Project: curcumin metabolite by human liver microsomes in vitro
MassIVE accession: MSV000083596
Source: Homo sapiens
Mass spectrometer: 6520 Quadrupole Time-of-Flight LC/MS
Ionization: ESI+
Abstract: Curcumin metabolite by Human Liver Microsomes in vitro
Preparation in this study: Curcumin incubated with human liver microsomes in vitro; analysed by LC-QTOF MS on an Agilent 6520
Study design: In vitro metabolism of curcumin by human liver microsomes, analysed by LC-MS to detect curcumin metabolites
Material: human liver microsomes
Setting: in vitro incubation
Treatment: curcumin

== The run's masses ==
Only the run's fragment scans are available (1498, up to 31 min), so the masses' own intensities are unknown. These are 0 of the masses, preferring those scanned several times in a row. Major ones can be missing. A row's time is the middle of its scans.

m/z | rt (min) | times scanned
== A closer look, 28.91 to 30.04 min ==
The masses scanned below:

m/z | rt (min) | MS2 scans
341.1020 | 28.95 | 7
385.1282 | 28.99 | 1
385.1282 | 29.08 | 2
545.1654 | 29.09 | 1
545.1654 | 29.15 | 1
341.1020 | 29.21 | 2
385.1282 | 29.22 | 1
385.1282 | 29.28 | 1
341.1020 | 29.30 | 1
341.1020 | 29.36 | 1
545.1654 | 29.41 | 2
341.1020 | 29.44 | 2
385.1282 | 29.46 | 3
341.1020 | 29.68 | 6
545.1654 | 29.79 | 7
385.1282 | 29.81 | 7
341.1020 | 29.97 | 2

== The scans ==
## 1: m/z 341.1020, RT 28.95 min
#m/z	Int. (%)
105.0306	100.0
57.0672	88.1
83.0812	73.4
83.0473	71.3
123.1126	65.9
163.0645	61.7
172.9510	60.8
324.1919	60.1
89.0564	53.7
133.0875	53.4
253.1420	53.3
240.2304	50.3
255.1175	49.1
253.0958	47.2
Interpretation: Best ion formula, uncertain: C19H17O6+. This scan alone may not settle the call. Some main peaks are unassigned, so the spectrum may be mixed.

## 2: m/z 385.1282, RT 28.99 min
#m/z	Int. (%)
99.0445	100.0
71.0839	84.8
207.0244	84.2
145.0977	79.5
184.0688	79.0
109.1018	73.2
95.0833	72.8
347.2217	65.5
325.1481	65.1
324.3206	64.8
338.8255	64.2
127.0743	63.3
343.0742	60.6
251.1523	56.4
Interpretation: Best ion formula, uncertain: C21H21O7+. Some main peaks are unassigned, so the spectrum may be mixed.

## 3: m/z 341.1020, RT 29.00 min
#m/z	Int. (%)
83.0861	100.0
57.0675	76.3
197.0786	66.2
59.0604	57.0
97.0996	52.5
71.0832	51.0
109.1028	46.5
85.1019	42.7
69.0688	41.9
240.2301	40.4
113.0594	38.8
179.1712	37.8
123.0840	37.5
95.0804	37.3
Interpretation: Best ion formula, uncertain: C19H17O6+. Some main peaks are unassigned, so the spectrum may be mixed.

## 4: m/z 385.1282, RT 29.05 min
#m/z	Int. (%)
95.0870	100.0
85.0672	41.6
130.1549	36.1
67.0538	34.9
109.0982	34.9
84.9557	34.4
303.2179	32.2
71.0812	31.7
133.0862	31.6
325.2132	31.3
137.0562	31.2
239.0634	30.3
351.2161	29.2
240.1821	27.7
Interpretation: Best ion formula, uncertain: C21H21O7+. This scan alone may not settle the call. Some main peaks are unassigned, so the spectrum may be mixed.

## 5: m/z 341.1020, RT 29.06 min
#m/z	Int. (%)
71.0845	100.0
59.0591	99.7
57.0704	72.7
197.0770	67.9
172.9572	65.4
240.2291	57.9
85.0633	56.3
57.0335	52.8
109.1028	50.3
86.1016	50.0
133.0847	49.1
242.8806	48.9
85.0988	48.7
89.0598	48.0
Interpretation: Best ion formula, uncertain: C19H17O6+. Some main peaks are unassigned, so the spectrum may be mixed.

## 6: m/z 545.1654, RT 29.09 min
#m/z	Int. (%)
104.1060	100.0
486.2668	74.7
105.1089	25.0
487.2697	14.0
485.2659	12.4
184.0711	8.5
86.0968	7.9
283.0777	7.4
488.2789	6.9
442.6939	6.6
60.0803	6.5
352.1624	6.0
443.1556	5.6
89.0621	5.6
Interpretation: Small ions: 104.1060 C5H14NO+, 86.0968 C5H12N+, 60.0803 C3H10N+. Often a marker: 104.1060 (choline); isomers are possible.

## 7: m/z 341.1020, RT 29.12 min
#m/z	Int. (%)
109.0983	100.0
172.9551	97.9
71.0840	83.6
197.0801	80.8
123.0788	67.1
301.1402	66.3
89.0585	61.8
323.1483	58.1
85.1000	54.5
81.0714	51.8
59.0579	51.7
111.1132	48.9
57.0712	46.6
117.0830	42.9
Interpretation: Best ion formula, uncertain: C19H17O6+. This scan alone may not settle the call. Some main peaks are unassigned, so the spectrum may be mixed.

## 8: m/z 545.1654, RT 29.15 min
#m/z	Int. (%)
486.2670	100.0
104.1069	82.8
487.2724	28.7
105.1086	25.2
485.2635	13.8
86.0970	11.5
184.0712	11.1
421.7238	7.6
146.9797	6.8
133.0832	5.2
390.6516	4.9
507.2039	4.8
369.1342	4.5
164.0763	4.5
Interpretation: Small ions: 104.1069 C5H14NO+, 86.0970 C5H12N+. Often a marker: 104.1069 (choline); isomers are possible.

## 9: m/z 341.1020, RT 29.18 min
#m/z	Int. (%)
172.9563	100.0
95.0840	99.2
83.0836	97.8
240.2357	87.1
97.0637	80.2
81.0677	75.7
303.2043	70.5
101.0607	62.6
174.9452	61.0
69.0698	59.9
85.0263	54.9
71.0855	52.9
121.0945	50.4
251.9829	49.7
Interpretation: Best ion formula, uncertain: C19H17O6+. This scan alone may not settle the call. Some main peaks are unassigned, so the spectrum may be mixed.

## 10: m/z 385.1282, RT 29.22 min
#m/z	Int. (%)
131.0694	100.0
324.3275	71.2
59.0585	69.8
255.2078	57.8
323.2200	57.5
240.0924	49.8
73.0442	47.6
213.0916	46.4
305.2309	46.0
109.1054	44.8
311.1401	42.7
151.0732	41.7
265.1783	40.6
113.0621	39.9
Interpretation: Best ion formula, uncertain: C21H21O7+. Some main peaks are unassigned, so the spectrum may be mixed.

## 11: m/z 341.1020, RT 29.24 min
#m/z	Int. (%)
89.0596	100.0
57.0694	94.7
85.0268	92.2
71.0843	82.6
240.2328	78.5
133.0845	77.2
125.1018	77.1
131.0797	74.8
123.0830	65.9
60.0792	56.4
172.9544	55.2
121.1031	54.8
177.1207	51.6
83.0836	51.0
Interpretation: Best ion formula, uncertain: C19H17O6+. Some main peaks are unassigned, so the spectrum may be mixed.

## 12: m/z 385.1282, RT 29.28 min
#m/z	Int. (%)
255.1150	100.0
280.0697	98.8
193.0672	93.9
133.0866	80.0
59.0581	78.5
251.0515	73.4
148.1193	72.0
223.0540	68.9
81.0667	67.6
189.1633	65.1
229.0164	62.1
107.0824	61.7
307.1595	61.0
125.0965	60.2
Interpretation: Best ion formula, uncertain: C21H21O7+. This scan alone may not settle the call. Some main peaks are unassigned, so the spectrum may be mixed.

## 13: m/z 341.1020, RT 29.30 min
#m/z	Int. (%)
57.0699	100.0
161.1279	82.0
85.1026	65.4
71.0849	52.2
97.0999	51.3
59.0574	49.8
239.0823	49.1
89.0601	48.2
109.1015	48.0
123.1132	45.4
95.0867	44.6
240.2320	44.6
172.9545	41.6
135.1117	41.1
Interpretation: Best ion formula, uncertain: C19H17O6+. Some main peaks are unassigned, so the spectrum may be mixed.

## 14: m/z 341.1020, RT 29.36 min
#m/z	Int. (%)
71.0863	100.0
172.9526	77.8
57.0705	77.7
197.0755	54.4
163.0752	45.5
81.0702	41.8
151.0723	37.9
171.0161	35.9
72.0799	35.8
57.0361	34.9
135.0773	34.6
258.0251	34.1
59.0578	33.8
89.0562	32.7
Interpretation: Small ions: 81.0702 C6H9+, 72.0799 C4H10N+, 71.0863 C5H11+, 57.0705 C4H9+.

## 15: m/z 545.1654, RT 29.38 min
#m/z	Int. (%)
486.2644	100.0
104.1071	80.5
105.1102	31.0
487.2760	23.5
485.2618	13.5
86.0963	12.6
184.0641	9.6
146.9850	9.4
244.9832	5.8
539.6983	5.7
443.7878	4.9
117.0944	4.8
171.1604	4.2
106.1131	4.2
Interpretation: Small ions: 104.1071 C5H14NO+, 86.0963 C5H12N+. Often a marker: 104.1071 (choline); isomers are possible.

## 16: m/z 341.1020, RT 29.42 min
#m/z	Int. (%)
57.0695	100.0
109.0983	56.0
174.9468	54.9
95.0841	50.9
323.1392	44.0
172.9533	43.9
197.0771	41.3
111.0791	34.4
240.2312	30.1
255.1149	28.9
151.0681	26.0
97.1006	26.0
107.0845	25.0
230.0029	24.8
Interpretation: Best ion formula, uncertain: C19H17O6+. Some main peaks are unassigned, so the spectrum may be mixed.

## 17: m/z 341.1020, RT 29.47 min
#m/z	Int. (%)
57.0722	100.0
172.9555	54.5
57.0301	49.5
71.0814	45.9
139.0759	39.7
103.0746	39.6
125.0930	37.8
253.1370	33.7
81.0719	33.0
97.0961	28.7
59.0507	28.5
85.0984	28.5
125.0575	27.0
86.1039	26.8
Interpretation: Small ions: 139.0759 C8H11O2+.

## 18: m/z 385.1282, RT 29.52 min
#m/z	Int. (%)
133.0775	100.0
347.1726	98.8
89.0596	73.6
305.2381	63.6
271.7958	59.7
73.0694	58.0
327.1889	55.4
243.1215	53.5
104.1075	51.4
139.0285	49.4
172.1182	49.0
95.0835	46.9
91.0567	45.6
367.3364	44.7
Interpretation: Best ion formula, uncertain: C14H21N6O5S+. This spectrum alone may not be enough to confirm it. Some main peaks are unassigned, so the spectrum may be mixed.

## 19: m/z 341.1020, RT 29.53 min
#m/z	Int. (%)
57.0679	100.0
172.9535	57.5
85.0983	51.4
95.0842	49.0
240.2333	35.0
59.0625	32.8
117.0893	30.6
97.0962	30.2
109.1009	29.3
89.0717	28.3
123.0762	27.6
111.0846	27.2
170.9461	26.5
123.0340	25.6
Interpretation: Small ions: 109.1009 C8H13+.

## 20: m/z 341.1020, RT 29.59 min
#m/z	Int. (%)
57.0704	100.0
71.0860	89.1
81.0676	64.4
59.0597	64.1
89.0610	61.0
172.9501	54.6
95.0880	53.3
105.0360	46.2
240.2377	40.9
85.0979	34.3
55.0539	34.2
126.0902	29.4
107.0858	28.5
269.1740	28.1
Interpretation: Small ions: 107.0858 C8H11+, 71.0860 C5H11+, 59.0597 C2H7N2+, 57.0704 C4H9+, 55.0539 C4H7+.

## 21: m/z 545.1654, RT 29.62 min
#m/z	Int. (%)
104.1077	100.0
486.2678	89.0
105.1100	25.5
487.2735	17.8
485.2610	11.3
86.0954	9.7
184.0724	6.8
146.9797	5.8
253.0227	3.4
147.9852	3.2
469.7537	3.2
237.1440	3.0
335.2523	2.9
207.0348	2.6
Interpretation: Small ions: 104.1077 C5H14NO+, 86.0954 C5H12N+. Often a marker: 104.1077 (choline); isomers are possible.

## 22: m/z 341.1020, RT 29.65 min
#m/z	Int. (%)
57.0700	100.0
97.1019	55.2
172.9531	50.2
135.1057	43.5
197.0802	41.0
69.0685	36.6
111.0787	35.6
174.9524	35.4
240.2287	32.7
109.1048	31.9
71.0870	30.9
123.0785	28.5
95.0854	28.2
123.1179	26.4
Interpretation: Small ions: 97.1019 C7H13+, 95.0854 C7H11+, 57.0700 C4H9+.

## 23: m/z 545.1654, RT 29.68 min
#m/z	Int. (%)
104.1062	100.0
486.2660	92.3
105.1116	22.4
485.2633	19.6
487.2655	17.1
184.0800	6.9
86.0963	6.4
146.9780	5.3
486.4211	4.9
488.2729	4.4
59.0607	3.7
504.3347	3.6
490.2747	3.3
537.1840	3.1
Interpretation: Small ions: 104.1062 C5H14NO+, 86.0963 C5H12N+. Often a marker: 104.1062 (choline); isomers are possible.

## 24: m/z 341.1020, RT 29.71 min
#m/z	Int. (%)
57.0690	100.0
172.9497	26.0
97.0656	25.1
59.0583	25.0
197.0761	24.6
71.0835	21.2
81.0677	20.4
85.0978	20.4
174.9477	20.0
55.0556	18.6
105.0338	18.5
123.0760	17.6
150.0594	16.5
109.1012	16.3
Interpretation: Small ions: 109.1012 C8H13+, 57.0690 C4H9+.

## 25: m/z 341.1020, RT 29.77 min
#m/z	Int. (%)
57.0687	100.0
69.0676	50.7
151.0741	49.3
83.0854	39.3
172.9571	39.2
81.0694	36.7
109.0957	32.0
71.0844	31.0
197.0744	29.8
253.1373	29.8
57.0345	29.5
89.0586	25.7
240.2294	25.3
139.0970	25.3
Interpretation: Small ions: 139.0970 C6H11N4+, 89.0586 C4H9O2+, 83.0854 C6H11+, 81.0694 C6H9+, 71.0844 C5H11+. Often a marker: 89.0586 (polyethylene glycol unit); isomers are possible.

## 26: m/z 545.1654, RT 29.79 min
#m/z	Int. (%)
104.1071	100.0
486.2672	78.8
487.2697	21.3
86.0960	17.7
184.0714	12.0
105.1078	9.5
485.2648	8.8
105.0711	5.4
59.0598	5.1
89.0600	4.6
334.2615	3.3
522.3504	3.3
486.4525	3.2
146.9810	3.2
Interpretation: Small ions: 104.1071 C5H14NO+, 86.0960 C5H12N+, 59.0598 C2H7N2+. Often a marker: 104.1071 (choline); isomers are possible.

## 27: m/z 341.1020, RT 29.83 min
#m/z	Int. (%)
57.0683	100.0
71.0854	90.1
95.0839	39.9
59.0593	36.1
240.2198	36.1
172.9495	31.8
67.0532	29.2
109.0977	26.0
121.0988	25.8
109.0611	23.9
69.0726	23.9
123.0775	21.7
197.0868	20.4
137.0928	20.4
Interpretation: Small ions: 71.0854 C5H11+, 59.0593 C2H7N2+.

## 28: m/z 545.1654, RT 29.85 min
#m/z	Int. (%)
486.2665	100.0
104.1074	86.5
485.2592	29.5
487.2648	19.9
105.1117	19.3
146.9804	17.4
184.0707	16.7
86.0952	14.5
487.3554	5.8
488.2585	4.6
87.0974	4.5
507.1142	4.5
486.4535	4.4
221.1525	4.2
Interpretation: Small ions: 104.1074 C5H14NO+, 86.0952 C5H12N+. Often a marker: 104.1074 (choline); isomers are possible.

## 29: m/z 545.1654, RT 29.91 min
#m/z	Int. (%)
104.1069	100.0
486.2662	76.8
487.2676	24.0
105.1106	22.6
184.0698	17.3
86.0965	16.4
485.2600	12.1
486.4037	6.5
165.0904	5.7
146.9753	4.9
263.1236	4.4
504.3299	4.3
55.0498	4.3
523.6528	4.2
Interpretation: Small ions: 104.1069 C5H14NO+, 86.0965 C5H12N+. Often a marker: 104.1069 (choline), 86.0965 (leucine or isoleucine immonium); isomers are possible.

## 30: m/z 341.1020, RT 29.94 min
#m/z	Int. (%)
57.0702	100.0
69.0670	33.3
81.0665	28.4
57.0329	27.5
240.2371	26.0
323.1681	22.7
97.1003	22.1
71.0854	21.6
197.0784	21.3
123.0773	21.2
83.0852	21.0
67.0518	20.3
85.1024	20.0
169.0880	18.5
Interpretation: Small ions: 97.1003 C7H13+, 83.0852 C6H11+, 71.0854 C5H11+, 57.0702 C4H9+, 57.0329 C3H5O+.

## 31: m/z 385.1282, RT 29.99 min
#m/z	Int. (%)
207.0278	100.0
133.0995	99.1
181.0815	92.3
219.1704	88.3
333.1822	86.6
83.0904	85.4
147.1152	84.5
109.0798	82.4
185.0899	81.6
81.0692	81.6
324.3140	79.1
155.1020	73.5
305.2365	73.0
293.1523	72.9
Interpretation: Best ion formula, uncertain: C21H21O7+. Some main peaks are unassigned, so the spectrum may be mixed.

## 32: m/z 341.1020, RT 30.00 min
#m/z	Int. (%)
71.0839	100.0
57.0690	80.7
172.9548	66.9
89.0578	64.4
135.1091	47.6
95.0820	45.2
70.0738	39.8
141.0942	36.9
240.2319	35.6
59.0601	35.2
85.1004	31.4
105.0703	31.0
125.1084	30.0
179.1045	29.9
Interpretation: Small ions: 105.0703 C8H9+, 85.1004 C6H13+, 59.0601 C2H7N2+, 57.0690 C4H9+.

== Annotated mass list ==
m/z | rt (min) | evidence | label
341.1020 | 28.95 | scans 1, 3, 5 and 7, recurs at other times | tentatively C19H17O6+ (the spectrum may be mixed) (perhaps background, or a peak's tail)
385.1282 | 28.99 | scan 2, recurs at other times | tentatively C21H21O7+ (the spectrum may be mixed) (perhaps background, or a peak's tail)
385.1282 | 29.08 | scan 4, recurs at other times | tentatively C21H21O7+ (the spectrum may be mixed) (perhaps background, or a peak's tail)
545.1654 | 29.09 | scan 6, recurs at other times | unassigned (perhaps background, or a peak's tail)
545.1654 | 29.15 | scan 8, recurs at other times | unassigned (perhaps background, or a peak's tail)
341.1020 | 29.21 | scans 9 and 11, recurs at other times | tentatively C19H17O6+ (the spectrum may be mixed) (perhaps background, or a peak's tail)
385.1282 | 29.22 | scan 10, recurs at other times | tentatively C21H21O7+ (the spectrum may be mixed) (perhaps background, or a peak's tail)
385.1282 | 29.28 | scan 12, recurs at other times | tentatively C21H21O7+ (the spectrum may be mixed) (perhaps background, or a peak's tail)
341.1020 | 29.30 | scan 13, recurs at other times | tentatively C19H17O6+ (the spectrum may be mixed) (perhaps background, or a peak's tail)
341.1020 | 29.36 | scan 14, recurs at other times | unassigned (perhaps background, or a peak's tail)
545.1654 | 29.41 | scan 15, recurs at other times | unassigned (perhaps background, or a peak's tail)
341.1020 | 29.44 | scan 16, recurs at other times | tentatively C19H17O6+ (the spectrum may be mixed) (perhaps background, or a peak's tail)
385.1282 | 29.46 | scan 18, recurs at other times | tentatively C14H21N6O5S+ (the spectrum may be mixed) (perhaps background, or a peak's tail)
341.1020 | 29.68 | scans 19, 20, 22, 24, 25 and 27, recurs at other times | unassigned (perhaps background, or a peak's tail)
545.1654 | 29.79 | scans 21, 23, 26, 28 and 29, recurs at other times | unassigned (perhaps background, or a peak's tail)
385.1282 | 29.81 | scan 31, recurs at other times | tentatively C21H21O7+ (the spectrum may be mixed) (perhaps background, or a peak's tail)
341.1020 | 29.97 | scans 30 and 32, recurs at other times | unassigned (perhaps background, or a peak's tail)